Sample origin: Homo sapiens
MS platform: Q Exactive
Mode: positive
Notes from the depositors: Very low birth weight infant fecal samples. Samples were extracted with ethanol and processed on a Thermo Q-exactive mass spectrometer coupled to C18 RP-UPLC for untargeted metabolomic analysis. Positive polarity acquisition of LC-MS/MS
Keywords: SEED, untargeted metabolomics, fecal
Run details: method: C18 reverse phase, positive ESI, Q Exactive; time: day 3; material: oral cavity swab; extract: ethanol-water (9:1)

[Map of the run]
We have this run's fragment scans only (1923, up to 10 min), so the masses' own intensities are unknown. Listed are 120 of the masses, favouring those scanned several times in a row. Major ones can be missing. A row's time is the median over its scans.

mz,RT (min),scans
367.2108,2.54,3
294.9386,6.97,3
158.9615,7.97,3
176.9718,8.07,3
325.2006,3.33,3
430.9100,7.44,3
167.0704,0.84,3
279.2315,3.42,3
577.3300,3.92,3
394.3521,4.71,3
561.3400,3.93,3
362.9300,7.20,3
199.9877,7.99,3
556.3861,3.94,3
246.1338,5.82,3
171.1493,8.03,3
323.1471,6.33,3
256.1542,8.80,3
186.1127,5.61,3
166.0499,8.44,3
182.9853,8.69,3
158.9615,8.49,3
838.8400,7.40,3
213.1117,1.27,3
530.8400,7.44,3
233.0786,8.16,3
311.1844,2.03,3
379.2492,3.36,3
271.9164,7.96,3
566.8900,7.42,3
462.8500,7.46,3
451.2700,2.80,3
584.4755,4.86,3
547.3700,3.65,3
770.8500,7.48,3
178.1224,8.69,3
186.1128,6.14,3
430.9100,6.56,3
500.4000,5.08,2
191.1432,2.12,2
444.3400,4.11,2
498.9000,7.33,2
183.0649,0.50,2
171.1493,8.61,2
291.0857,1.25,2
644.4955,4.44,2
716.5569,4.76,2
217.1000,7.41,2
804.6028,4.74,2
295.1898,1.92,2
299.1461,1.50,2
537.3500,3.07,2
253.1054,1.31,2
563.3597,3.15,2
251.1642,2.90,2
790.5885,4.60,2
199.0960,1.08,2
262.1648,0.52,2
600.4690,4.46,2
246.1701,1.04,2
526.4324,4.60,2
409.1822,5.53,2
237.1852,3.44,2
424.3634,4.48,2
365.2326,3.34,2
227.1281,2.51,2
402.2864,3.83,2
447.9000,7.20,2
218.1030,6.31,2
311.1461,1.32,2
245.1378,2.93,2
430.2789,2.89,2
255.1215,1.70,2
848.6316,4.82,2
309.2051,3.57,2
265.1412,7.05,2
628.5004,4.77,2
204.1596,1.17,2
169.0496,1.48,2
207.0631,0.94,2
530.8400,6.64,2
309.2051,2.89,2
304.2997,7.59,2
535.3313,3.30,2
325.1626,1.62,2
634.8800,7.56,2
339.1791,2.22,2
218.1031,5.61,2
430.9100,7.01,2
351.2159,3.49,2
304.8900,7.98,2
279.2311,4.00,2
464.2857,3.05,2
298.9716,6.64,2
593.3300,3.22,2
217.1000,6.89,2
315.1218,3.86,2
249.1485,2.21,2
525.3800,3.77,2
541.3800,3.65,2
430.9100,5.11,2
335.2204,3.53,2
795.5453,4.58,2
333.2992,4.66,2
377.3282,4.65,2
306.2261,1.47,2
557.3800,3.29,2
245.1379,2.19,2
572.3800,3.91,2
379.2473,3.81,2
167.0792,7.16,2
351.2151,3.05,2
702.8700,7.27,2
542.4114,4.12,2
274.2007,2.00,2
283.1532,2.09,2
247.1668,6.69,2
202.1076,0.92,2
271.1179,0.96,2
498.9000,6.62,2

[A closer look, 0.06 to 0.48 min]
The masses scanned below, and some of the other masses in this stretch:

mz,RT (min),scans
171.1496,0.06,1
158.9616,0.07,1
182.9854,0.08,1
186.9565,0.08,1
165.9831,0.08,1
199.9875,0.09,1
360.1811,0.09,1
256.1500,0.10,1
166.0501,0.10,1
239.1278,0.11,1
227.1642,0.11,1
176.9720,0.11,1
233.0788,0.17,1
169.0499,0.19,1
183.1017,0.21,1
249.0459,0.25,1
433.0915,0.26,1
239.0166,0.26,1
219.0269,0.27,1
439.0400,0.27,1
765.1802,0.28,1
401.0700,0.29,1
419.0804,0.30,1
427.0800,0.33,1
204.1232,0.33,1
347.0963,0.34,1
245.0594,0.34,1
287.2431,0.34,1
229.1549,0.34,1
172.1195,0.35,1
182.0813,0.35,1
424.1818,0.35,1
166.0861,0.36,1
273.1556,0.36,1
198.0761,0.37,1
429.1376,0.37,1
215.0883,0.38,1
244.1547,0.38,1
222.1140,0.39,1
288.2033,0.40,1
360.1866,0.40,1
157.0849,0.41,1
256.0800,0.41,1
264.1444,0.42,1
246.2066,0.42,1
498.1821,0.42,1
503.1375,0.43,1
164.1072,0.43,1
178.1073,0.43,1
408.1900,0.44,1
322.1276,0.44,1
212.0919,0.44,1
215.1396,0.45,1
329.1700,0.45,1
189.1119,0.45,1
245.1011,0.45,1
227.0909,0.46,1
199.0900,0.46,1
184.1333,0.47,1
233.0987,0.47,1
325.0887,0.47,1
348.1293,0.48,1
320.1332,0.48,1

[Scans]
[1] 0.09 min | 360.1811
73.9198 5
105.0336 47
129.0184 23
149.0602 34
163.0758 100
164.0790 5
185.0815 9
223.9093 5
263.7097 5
C20H26NO5+; most likely C20H22O5 as [M+NH4]+. No structure assigned. Estimated probability 0.95.
Fragment ions:
- 185.0815 C9H13O4+
- 163.0758 C10H11O2+
- 149.0602 C9H9O2+
- 129.0184 C5H5O4+
- 105.0336 C7H5O+

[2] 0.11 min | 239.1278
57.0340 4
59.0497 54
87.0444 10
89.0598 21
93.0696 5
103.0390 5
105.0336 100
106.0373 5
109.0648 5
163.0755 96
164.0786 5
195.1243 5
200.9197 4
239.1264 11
C13H19O4+; most likely C13H18O4 as [M+H]+. No structure assigned. Estimated probability 0.96.
Ranked candidates for C13H18O4 [M+H]+:
- 2-[2-(2-methoxyethoxy)ethoxy]-1-phenylethanone, COCCOCCOCC(=O)c1ccccc1 0.14
- 1-(2-hydroxypropoxy)propan-2-yl benzoate, CC(O)COCC(C)OC(=O)c1ccccc1 0.09
- other 0.77
Fragment ions:
- 239.1264 precursor
- 163.0755 C10H11O2+ (C3H8O2 lost)
- 109.0648 C7H9O+
- 105.0336 C7H5O+
- 103.0390 C4H7O3+
- 93.0696 C7H9+
- 89.0598 C4H9O2+
- 87.0444 C4H7O2+
- 59.0497 C3H7O+

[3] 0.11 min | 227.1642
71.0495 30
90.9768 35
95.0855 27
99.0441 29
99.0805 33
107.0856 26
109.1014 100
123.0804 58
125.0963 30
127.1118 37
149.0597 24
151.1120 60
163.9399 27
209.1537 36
The ion is C13H23O3+. Estimated probability 1.00.
Fragment ions:
- 209.1537 C13H21O2+ (H2O lost)
- 151.1120 C10H15O+ (C3H8O2 lost)
- 127.1118 C8H15O+
- 109.1014 C8H13+
- 107.0856 C8H11+
- 99.0805 C6H11O+
- 99.0441 C5H7O2+
- 95.0855 C7H11+
- 71.0495 C4H7O+

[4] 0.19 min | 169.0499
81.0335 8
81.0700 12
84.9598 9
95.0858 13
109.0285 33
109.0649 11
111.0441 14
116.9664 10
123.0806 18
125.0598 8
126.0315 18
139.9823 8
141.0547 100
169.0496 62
C8H9O4+; most likely C8H8O4 as [M+H]+. No structure assigned. Estimated probability 0.95.
Ranked candidates for C8H8O4 [M+H]+:
- 2,6-Dimethoxyquinone, COC1=CC(=O)C=C(OC)C1=O 0.18
- 2,5-Dimethoxy-1,4-benzoquinone, COC1=CC(=O)C(OC)=CC1=O 0.14
- 4,5-dimethoxycyclohexa-3,5-diene-1,2-dione, COC1=CC(=O)C(=O)C=C1OC 0.05
- 3,5-dimethoxycyclohexa-3,5-diene-1,2-dione, COC1=CC(=O)C(=O)C(OC)=C1 0.04
- other 0.59
Fragment ions:
- 169.0496 precursor
- 141.0547 C7H9O3+ (CO lost)
- 126.0315 C6H6O3+•
- 125.0598 C7H9O2+ (CO2 lost)
- 111.0441 C6H7O2+ (C2H2O2 lost)
- 109.0285 C6H5O2+ (C2H4O2 lost)
- 81.0700 C6H9+ (C2O4 lost)
- 81.0335 C5H5O+ (C3H4O3 lost)

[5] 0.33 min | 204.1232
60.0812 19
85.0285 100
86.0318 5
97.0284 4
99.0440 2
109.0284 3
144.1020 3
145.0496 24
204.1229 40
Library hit: Acetylcarnitine; C9H18NO4; [M]+; CC(=O)OC(CC(=O)O)C[N+](C)(C)C. A positional isomer or stereoisomer could give the same spectrum.
Fragment ions:
- 204.1229 precursor
- 145.0496 C6H9O4+ (C3H9N lost)
- 144.1020 C7H14NO2+ (C2H4O2 lost)
- 85.0285 C4H5O2+ acylcarnitine marker
- 60.0812 C3H10N+ protonated trimethylamine

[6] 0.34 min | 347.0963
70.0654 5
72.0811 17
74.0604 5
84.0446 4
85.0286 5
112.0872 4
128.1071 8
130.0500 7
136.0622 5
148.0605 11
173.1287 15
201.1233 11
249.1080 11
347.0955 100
Small ions: 130.0500 C5H8NO3+, 128.1071 C7H14NO+, 112.0872 C5H10N3+, 85.0286 C4H5O2+, 84.0446 C4H6NO+, 74.0604 C3H8NO+, 72.0811 C4H10N+, 70.0654 C4H8N+. Possible markers: 84.0446 (glutamate or glutamine fragment), 70.0654 (proline immonium). Formula: undetermined. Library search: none.

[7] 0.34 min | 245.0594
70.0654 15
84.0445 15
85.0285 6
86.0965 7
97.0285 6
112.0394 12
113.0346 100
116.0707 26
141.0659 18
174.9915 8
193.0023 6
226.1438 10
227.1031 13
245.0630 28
Small ions: 141.0659 C6H9N2O2+, 116.0707 C5H10NO2+, 113.0346 C4H5N2O2+, 112.0394 C5H6NO2+, 97.0285 C5H5O2+, 86.0965 C5H12N+, 85.0285 C4H5O2+, 84.0445 C4H6NO+, 70.0654 C4H8N+. Possible markers: 84.0445 (glutamate or glutamine fragment), 70.0654 (proline immonium). Tentative formulas, best first: C9H13N2O4S+ 0.47. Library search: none.

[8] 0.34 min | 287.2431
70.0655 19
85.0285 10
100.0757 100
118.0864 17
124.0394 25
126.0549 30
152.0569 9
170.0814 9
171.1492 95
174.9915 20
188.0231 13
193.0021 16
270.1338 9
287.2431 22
[M+H]+ of C14H30N4O2; best candidate, uncertain: N1,N12-Diacetylspermine, CC(=O)NCCCNCCCCNCCCNC(C)=O. A better scan would help confirm this. Estimated probability 0.60.
Ranked candidates for C14H30N4O2 [M+H]+:
- N1,N12-Diacetylspermine, CC(=O)NCCCNCCCCNCCCNC(C)=O 0.60
- other 0.40
Fragment ions:
- 287.2431 precursor
- 171.1492 C9H19N2O+
- 126.0549 C6H8NO2+
- 124.0394 C6H6NO2+
- 118.0864 C5H12NO2+
- 100.0757 C5H10NO+
- 85.0285 C4H5O2+
- 70.0655 C4H8N+

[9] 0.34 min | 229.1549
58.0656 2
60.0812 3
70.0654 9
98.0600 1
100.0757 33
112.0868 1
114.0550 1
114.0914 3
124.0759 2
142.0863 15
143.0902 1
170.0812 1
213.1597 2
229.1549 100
The ion is C11H21N2O3+. Estimated probability 0.97.
Ranked candidates:
- Tmap, CC(C(=O)N1CCCC1C(=O)[O-])[N+](C)(C)C as [M]+ 0.23
- C[N+](C)(C)CCC(=O)N1CCCC1C(=O)O as [M]+ (in silico) 0.03
- other 0.74
Fragment ions:
- 229.1549 precursor
- 170.0812 C8H12NO3+ (C3H9N lost)
- 142.0863 C7H12NO2+ (C4H9NO lost)
- 124.0759 C7H10NO+
- 114.0914 C6H12NO+
- 100.0757 C5H10NO+
- 70.0654 C4H8N+
- 60.0812 C3H10N+
- 58.0656 C3H8N+

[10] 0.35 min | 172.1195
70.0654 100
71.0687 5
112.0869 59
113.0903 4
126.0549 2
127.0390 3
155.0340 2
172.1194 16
C6H14N5O+; most likely C6H13N5O as [M+H]+. No structure assigned. Estimated probability 0.86.
Fragment ions:
- 172.1194 precursor
- 112.0869 C5H10N3+ (CH4N2O lost)
- 70.0654 C4H8N+

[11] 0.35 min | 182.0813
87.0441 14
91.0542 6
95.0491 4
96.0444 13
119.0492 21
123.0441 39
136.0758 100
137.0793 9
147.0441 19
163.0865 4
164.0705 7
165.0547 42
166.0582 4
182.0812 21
Tentative: Tyrosine (C9H11NO3, [M+H]+), NC(Cc1ccc(O)cc1)C(=O)O, or a close isomer.
Fragment ions:
- 182.0812 precursor
- 165.0547 C9H9O3+ (NH3 lost)
- 147.0441 C9H7O2+ (H2O + NH3 lost)
- 136.0758 C8H10NO+ (CH2O2 lost)
- 123.0441 C7H7O2+ (C2H5NO lost)
- 119.0492 C8H7O+ (CH5NO2 lost)
- 95.0491 C6H7O+ (C3H5NO2 lost)
- 91.0542 C7H7+ (C2H5NO3 lost)

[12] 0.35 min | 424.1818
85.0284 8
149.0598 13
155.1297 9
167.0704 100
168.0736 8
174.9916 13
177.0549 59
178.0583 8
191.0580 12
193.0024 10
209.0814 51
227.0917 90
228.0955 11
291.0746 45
The ion is C17H30NO11+. Estimated probability 1.00.
Fragment ions:
- 291.0746 C14H13NO6+•
- 227.0917 C11H15O5+
- 209.0814 C11H13O4+
- 191.0580 C10H9NO3+•
- 177.0549 C10H9O3+
- 167.0704 C9H11O3+
- 149.0598 C9H9O2+
- 85.0284 C4H5O2+

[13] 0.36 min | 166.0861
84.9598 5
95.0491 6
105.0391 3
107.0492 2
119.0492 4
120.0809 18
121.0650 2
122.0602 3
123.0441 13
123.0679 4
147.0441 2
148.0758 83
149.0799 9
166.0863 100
C9H12NO2+; most likely C9H11NO2 as [M+H]+. No structure assigned. Estimated probability 0.81.
Fragment ions:
- 166.0863 precursor
- 148.0758 C9H10NO+ (H2O lost)
- 123.0441 C7H7O2+ (C2H5N lost)
- 120.0809 C8H10N+ (CH2O2 lost)
- 119.0492 C8H7O+ (CH5NO lost)
- 95.0491 C6H7O+ (C3H5NO lost)

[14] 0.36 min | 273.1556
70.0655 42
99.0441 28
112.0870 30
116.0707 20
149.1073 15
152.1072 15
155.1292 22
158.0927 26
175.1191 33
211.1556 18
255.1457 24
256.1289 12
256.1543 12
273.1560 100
C11H21N4O4+; most likely C11H20N4O4 as [M+H]+. No structure assigned. Estimated probability 0.96. Class: Carboxylic acids and derivatives.
Ranked candidates for C11H20N4O4 [M+H]+:
- CC(=O)CCC(=O)NC(CCCNC(=N)N)C(=O)O (in silico) 0.12
- other 0.88
Fragment ions:
- 273.1560 precursor
- 256.1543 C11H20N4O3+•
- 256.1289 C11H18N3O4+ (NH3 lost)
- 255.1457 C11H19N4O3+ (H2O lost)
- 211.1556 C10H19N4O+ (CH2O3 lost)
- 175.1191 C6H15N4O2+ (C5H6O2 lost)
- 158.0927 C6H12N3O2+
- 155.1292 C7H15N4+
- 152.1072 C9H14NO+
- 116.0707 C5H10NO2+
- 112.0870 C5H10N3+
- 99.0441 C5H7O2+
- 70.0655 C4H8N+

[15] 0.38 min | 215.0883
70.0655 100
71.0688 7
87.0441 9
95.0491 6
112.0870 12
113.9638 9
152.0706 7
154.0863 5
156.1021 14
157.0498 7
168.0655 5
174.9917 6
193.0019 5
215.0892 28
Small ions: 157.0498 C7H9O4+, 87.0441 C4H7O2+. Formula: undetermined. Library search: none.

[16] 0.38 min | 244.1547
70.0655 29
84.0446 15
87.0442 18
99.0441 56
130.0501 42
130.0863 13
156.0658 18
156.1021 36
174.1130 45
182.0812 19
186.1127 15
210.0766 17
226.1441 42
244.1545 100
The ion is C12H22NO4+. Estimated probability 0.99.
Fragment ions:
- 244.1545 precursor
- 226.1441 C12H20NO3+ (H2O lost)
- 186.1127 C9H16NO3+ (C3H6O lost)
- 182.0812 C9H12NO3+
- 174.1130 C8H16NO3+ (C4H6O lost)
- 156.1021 C8H14NO2+ (C4H8O2 lost)
- 156.0658 C7H10NO3+ (C5H12O lost)
- 130.0863 C6H12NO2+
- 130.0501 C5H8NO3+
- 99.0441 C5H7O2+
- 87.0442 C4H7O2+
- 84.0446 C4H6NO+
- 70.0655 C4H8N+

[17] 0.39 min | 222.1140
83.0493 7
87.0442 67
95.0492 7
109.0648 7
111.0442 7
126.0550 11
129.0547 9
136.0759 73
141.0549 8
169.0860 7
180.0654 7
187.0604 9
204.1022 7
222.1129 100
C12H16NO3+; most likely C12H15NO3 as [M+H]+. No structure assigned. Estimated probability 0.82.
Fragment ions:
- 222.1129 precursor
- 204.1022 C12H14NO2+ (H2O lost)
- 180.0654 C9H10NO3+ (C3H6 lost)
- 169.0860 C9H13O3+ (C3H3N lost)
- 141.0549 C7H9O3+ (C5H7N lost)
- 136.0759 C8H10NO+ (C4H6O2 lost)
- 129.0547 C6H9O3+ (C6H7N lost)
- 126.0550 C6H8NO2+ (C6H8O lost)
- 111.0442 C6H7O2+
- 109.0648 C7H9O+
- 95.0492 C6H7O+
- 87.0442 C4H7O2+
- 83.0493 C5H7O+

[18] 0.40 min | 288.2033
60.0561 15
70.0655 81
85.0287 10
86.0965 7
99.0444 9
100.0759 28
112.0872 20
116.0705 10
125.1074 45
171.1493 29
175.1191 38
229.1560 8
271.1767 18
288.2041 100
C12H26N5O3+; most likely C12H25N5O3 as [M+H]+. No structure assigned. Estimated probability 0.92.
Fragment ions:
- 288.2041 precursor
- 271.1767 C12H23N4O3+ (NH3 lost)
- 175.1191 C6H15N4O2+
- 171.1493 C9H19N2O+
- 116.0705 C5H10NO2+
- 112.0872 C5H10N3+
- 100.0759 C5H10NO+
- 99.0444 C5H7O2+
- 86.0965 C5H12N+
- 85.0287 C4H5O2+
- 70.0655 C4H8N+

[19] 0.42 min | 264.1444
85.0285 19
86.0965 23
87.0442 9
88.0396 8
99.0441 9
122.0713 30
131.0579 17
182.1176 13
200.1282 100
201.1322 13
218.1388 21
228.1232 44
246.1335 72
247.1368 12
C11H22NO6+; most likely C11H21NO6 as [M+H]+. No structure assigned. Estimated probability 0.95.
Ranked candidates for C11H21NO6 [M+H]+:
- CC(C)CC(NCC(=O)C(O)C(O)CO)C(=O)O 0.19
- CC(C)CC(NCC1(O)OCC(O)C1O)C(=O)O (in silico) 0.06
- other 0.75
Fragment ions:
- 246.1335 C11H20NO5+ (H2O lost)
- 228.1232 C11H18NO4+ (2 H2O lost)
- 218.1388 C10H20NO4+ (CH2O2 lost)
- 200.1282 C10H18NO3+ (CH2O2 + H2O lost)
- 182.1176 C10H16NO2+
- 99.0441 C5H7O2+
- 88.0396 C3H6NO2+
- 87.0442 C4H7O2+
- 86.0965 C5H12N+
- 85.0285 C4H5O2+

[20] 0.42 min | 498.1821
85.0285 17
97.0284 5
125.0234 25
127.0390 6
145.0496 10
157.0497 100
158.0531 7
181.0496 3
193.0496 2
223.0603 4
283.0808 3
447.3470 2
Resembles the [M+NH4]+ spectrum of Orcinol gentiobioside (Cc1cc(O)cc(OC2OC(COC3OC(CO)C(O)C(O)C3O)C(O)C(O)C2O)c1, m/z 466.1919); the precursor differs by +O2. Likely C19H28O14, observed as [M+NH4]+. The formula is firmer than the structure.
Fragment ions:
- 223.0603 C11H11O5+
- 181.0496 C9H9O4+
- 157.0497 C7H9O4+
- 145.0496 C6H9O4+
- 127.0390 C6H7O3+
- 97.0284 C5H5O2+
- 85.0285 C4H5O2+

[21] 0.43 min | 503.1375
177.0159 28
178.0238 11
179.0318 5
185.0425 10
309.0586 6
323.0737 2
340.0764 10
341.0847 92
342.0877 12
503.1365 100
Comes out with scan 20, and the two masses fit one molecule, C19H28O14, as [M+NH4]+ there and [M+Na]+ here. The ion is then C19H28NaO14+.
Ranked candidates for C19H28O14 [M+Na]+:
- COc1cc(O)cc(OC2OC(CO)C(O)C(O)C2O)c1OC1OC(CO)C(O)C(O)C1O (in silico) 0.11
- COc1c(OC2OC(CO)C(O)C(O)C2O)ccc(OC2OC(CO)C(O)C(O)C2O)c1O (in silico) 0.04
- COc1cc(OC2OC(CO)C(O)C(O)C2O)cc(O)c1OC1OC(CO)C(O)C(O)C1O (in silico) 0.04
- other 0.81
Fragment ions:
- 503.1365 precursor
- 341.0847 C13H18NaO9+
- 340.0764 C13H17NaO9+•
- 309.0586 C12H14NaO8+
- 185.0425 C6H10NaO5+
- 179.0318 C7H8NaO4+
- 178.0238 C7H7NaO4+•
- 177.0159 C7H6NaO4+

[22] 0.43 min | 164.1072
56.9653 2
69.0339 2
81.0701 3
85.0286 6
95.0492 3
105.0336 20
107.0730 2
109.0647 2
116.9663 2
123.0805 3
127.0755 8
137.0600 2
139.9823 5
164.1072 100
C10H14NO+; most likely C10H13NO as [M+H]+. No structure assigned. Estimated probability 0.86.
Fragment ions:
- 164.1072 precursor
- 109.0647 C7H9O+ (C3H5N lost)
- 107.0730 C7H9N+•
- 105.0336 C7H5O+ (C3H9N lost)
- 95.0492 C6H7O+ (C4H7N lost)
- 81.0701 C6H9+ (C4H5NO lost)
- 69.0339 C4H5O+ (C6H9N lost)

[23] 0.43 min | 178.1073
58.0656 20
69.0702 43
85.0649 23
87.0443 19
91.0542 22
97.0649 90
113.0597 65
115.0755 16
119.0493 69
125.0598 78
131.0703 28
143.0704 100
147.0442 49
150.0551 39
The ion is C7H16NO4+. Estimated probability 1.00.
Fragment ions:
- 143.0704 C7H11O3+ (H2O + NH3 lost)
- 131.0703 C6H11O3+ (CH5NO lost)
- 125.0598 C7H9O2+ (2 H2O + NH3 lost)
- 115.0755 C6H11O2+ (CH5NO2 lost)
- 113.0597 C6H9O2+
- 97.0649 C6H9O+
- 87.0443 C4H7O2+ (C3H9NO2 lost)
- 85.0649 C5H9O+ (C2H7NO3 lost)
- 69.0702 C5H9+

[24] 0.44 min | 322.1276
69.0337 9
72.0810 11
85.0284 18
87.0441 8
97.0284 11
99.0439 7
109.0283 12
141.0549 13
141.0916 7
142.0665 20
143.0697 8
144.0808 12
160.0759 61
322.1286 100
C16H20NO6+; most likely C16H19NO6 as [M+H]+. No structure assigned. Estimated probability 0.83.
Fragment ions:
- 322.1286 precursor
- 160.0759 C10H10NO+
- 144.0808 C10H10N+
- 141.0916 C8H13O2+
- 141.0549 C7H9O3+
- 109.0283 C6H5O2+
- 99.0439 C5H7O2+
- 97.0284 C5H5O2+
- 87.0441 C4H7O2+
- 85.0284 C4H5O2+
- 72.0810 C4H10N+
- 69.0337 C4H5O+

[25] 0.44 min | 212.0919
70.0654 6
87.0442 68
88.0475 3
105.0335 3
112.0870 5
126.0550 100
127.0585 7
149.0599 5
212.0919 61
The ion is C10H14NO4+. Estimated probability 0.99. Class: Pyridines and derivatives.
Ranked candidates for C10H13NO4 [M+H]+:
- 4-(3-hydroxy-2-methyl-4-oxo-1-pyridinyl)butanoic acid, Cc1c(O)c(=O)ccn1CCCC(=O)O 0.27
- other 0.73
Fragment ions:
- 212.0919 precursor
- 149.0599 C9H9O2+ (CH5NO2 lost)
- 126.0550 C6H8NO2+ (C4H6O2 lost)
- 87.0442 C4H7O2+
- 70.0654 C4H8N+

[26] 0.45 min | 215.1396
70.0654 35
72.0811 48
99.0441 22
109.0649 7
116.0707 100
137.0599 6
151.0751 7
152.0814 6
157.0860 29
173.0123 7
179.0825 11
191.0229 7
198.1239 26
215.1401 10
C10H19N2O3+; most likely C10H18N2O3 as [M+H]+. No structure assigned. Estimated probability 0.86.
Ranked candidates for C10H18N2O3 [M+H]+:
- Valylproline, CC(C)C(N)C(=O)N1CCCC1C(=O)O 0.21
- other 0.79
Fragment ions:
- 215.1401 precursor
- 157.0860 C8H13O3+ (C2H6N2 lost)
- 151.0751 C9H11O2+
- 137.0599 C8H9O2+
- 116.0707 C5H10NO2+ (C5H9NO lost)
- 109.0649 C7H9O+
- 99.0441 C5H7O2+
- 72.0811 C4H10N+
- 70.0654 C4H8N+

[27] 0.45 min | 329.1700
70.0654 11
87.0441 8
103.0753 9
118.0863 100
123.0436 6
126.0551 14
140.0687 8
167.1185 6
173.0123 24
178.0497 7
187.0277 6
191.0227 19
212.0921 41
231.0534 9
Small ions: 167.1185 C9H15N2O+, 126.0551 C6H8NO2+, 118.0863 C5H12NO2+, 103.0753 C5H11O2+, 87.0441 C4H7O2+, 70.0654 C4H8N+. Formula: undetermined. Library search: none.

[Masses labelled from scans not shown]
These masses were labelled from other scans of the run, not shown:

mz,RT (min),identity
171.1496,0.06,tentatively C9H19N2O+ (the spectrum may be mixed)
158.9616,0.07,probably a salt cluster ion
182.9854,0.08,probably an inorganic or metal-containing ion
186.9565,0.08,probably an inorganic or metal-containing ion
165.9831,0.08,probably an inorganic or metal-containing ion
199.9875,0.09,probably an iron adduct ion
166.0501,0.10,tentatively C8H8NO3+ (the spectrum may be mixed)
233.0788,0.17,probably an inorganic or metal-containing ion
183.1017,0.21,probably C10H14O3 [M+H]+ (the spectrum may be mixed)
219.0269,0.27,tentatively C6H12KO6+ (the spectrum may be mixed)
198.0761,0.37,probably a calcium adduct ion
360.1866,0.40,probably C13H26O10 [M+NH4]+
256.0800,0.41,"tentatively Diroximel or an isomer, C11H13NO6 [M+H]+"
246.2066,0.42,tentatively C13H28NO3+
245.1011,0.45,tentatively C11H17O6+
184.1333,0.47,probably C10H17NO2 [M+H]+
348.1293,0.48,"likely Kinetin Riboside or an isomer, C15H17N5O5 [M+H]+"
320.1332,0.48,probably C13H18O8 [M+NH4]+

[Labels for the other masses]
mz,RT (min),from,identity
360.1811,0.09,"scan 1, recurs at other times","probably C20H22O5 [M+NH4]+ (perhaps background, or a peak's tail)"
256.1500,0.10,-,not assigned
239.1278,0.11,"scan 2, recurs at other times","probably C13H18O4 [M+H]+ (perhaps background, or a peak's tail)"
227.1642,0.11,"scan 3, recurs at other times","C13H23O3+ (perhaps background, or a peak's tail)"
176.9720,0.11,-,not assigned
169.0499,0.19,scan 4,probably C8H8O4 [M+H]+
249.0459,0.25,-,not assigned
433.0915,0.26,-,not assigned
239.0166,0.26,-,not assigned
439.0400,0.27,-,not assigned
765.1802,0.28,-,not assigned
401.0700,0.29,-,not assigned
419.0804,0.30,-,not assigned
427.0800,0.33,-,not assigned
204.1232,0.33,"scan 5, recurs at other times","putatively Acetylcarnitine, C9H18NO4 [M]+ (perhaps background, or a peak's tail)"
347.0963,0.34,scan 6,not assigned
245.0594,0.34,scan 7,not assigned
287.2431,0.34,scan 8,"tentatively N1,N12-Diacetylspermine, C14H30N4O2 [M+H]+"
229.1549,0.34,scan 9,C11H21N2O3+
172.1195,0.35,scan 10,probably C6H13N5O [M+H]+
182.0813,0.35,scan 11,"tentatively Tyrosine or an isomer, C9H11NO3 [M+H]+"
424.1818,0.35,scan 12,C17H30NO11+
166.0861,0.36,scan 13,probably C9H11NO2 [M+H]+
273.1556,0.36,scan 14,probably C11H20N4O4 [M+H]+
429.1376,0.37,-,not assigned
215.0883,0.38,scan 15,not assigned
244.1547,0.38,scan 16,C12H22NO4+
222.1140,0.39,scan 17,probably C12H15NO3 [M+H]+
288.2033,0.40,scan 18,probably C12H25N5O3 [M+H]+
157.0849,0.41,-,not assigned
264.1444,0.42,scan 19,probably C11H21NO6 [M+H]+
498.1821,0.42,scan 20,probably C19H28O14 [M+NH4]+
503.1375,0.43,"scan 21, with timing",probably [M+Na]+ of the molecule that gives 498.1821 (C19H28O14)
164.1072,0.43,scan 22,probably C10H13NO [M+H]+
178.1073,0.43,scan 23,C7H16NO4+
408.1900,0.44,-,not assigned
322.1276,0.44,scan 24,probably C16H19NO6 [M+H]+
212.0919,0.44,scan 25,C10H14NO4+
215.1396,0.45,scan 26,probably C10H18N2O3 [M+H]+
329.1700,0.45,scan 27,not assigned
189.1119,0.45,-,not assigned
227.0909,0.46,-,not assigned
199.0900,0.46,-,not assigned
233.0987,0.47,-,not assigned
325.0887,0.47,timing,probably [M+Na]+ of the molecule that gives 320.1332 (C13H18O8)

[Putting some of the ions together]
- At 0.42 min, 2 masses probably come from one molecule, C19H28O14: 498.1821 [M+NH4]+ and 503.1375 [M+Na]+.
- At 0.48 min, 2 masses probably come from one molecule, C13H18O8: 320.1332 [M+NH4]+ and 325.0887 [M+Na]+.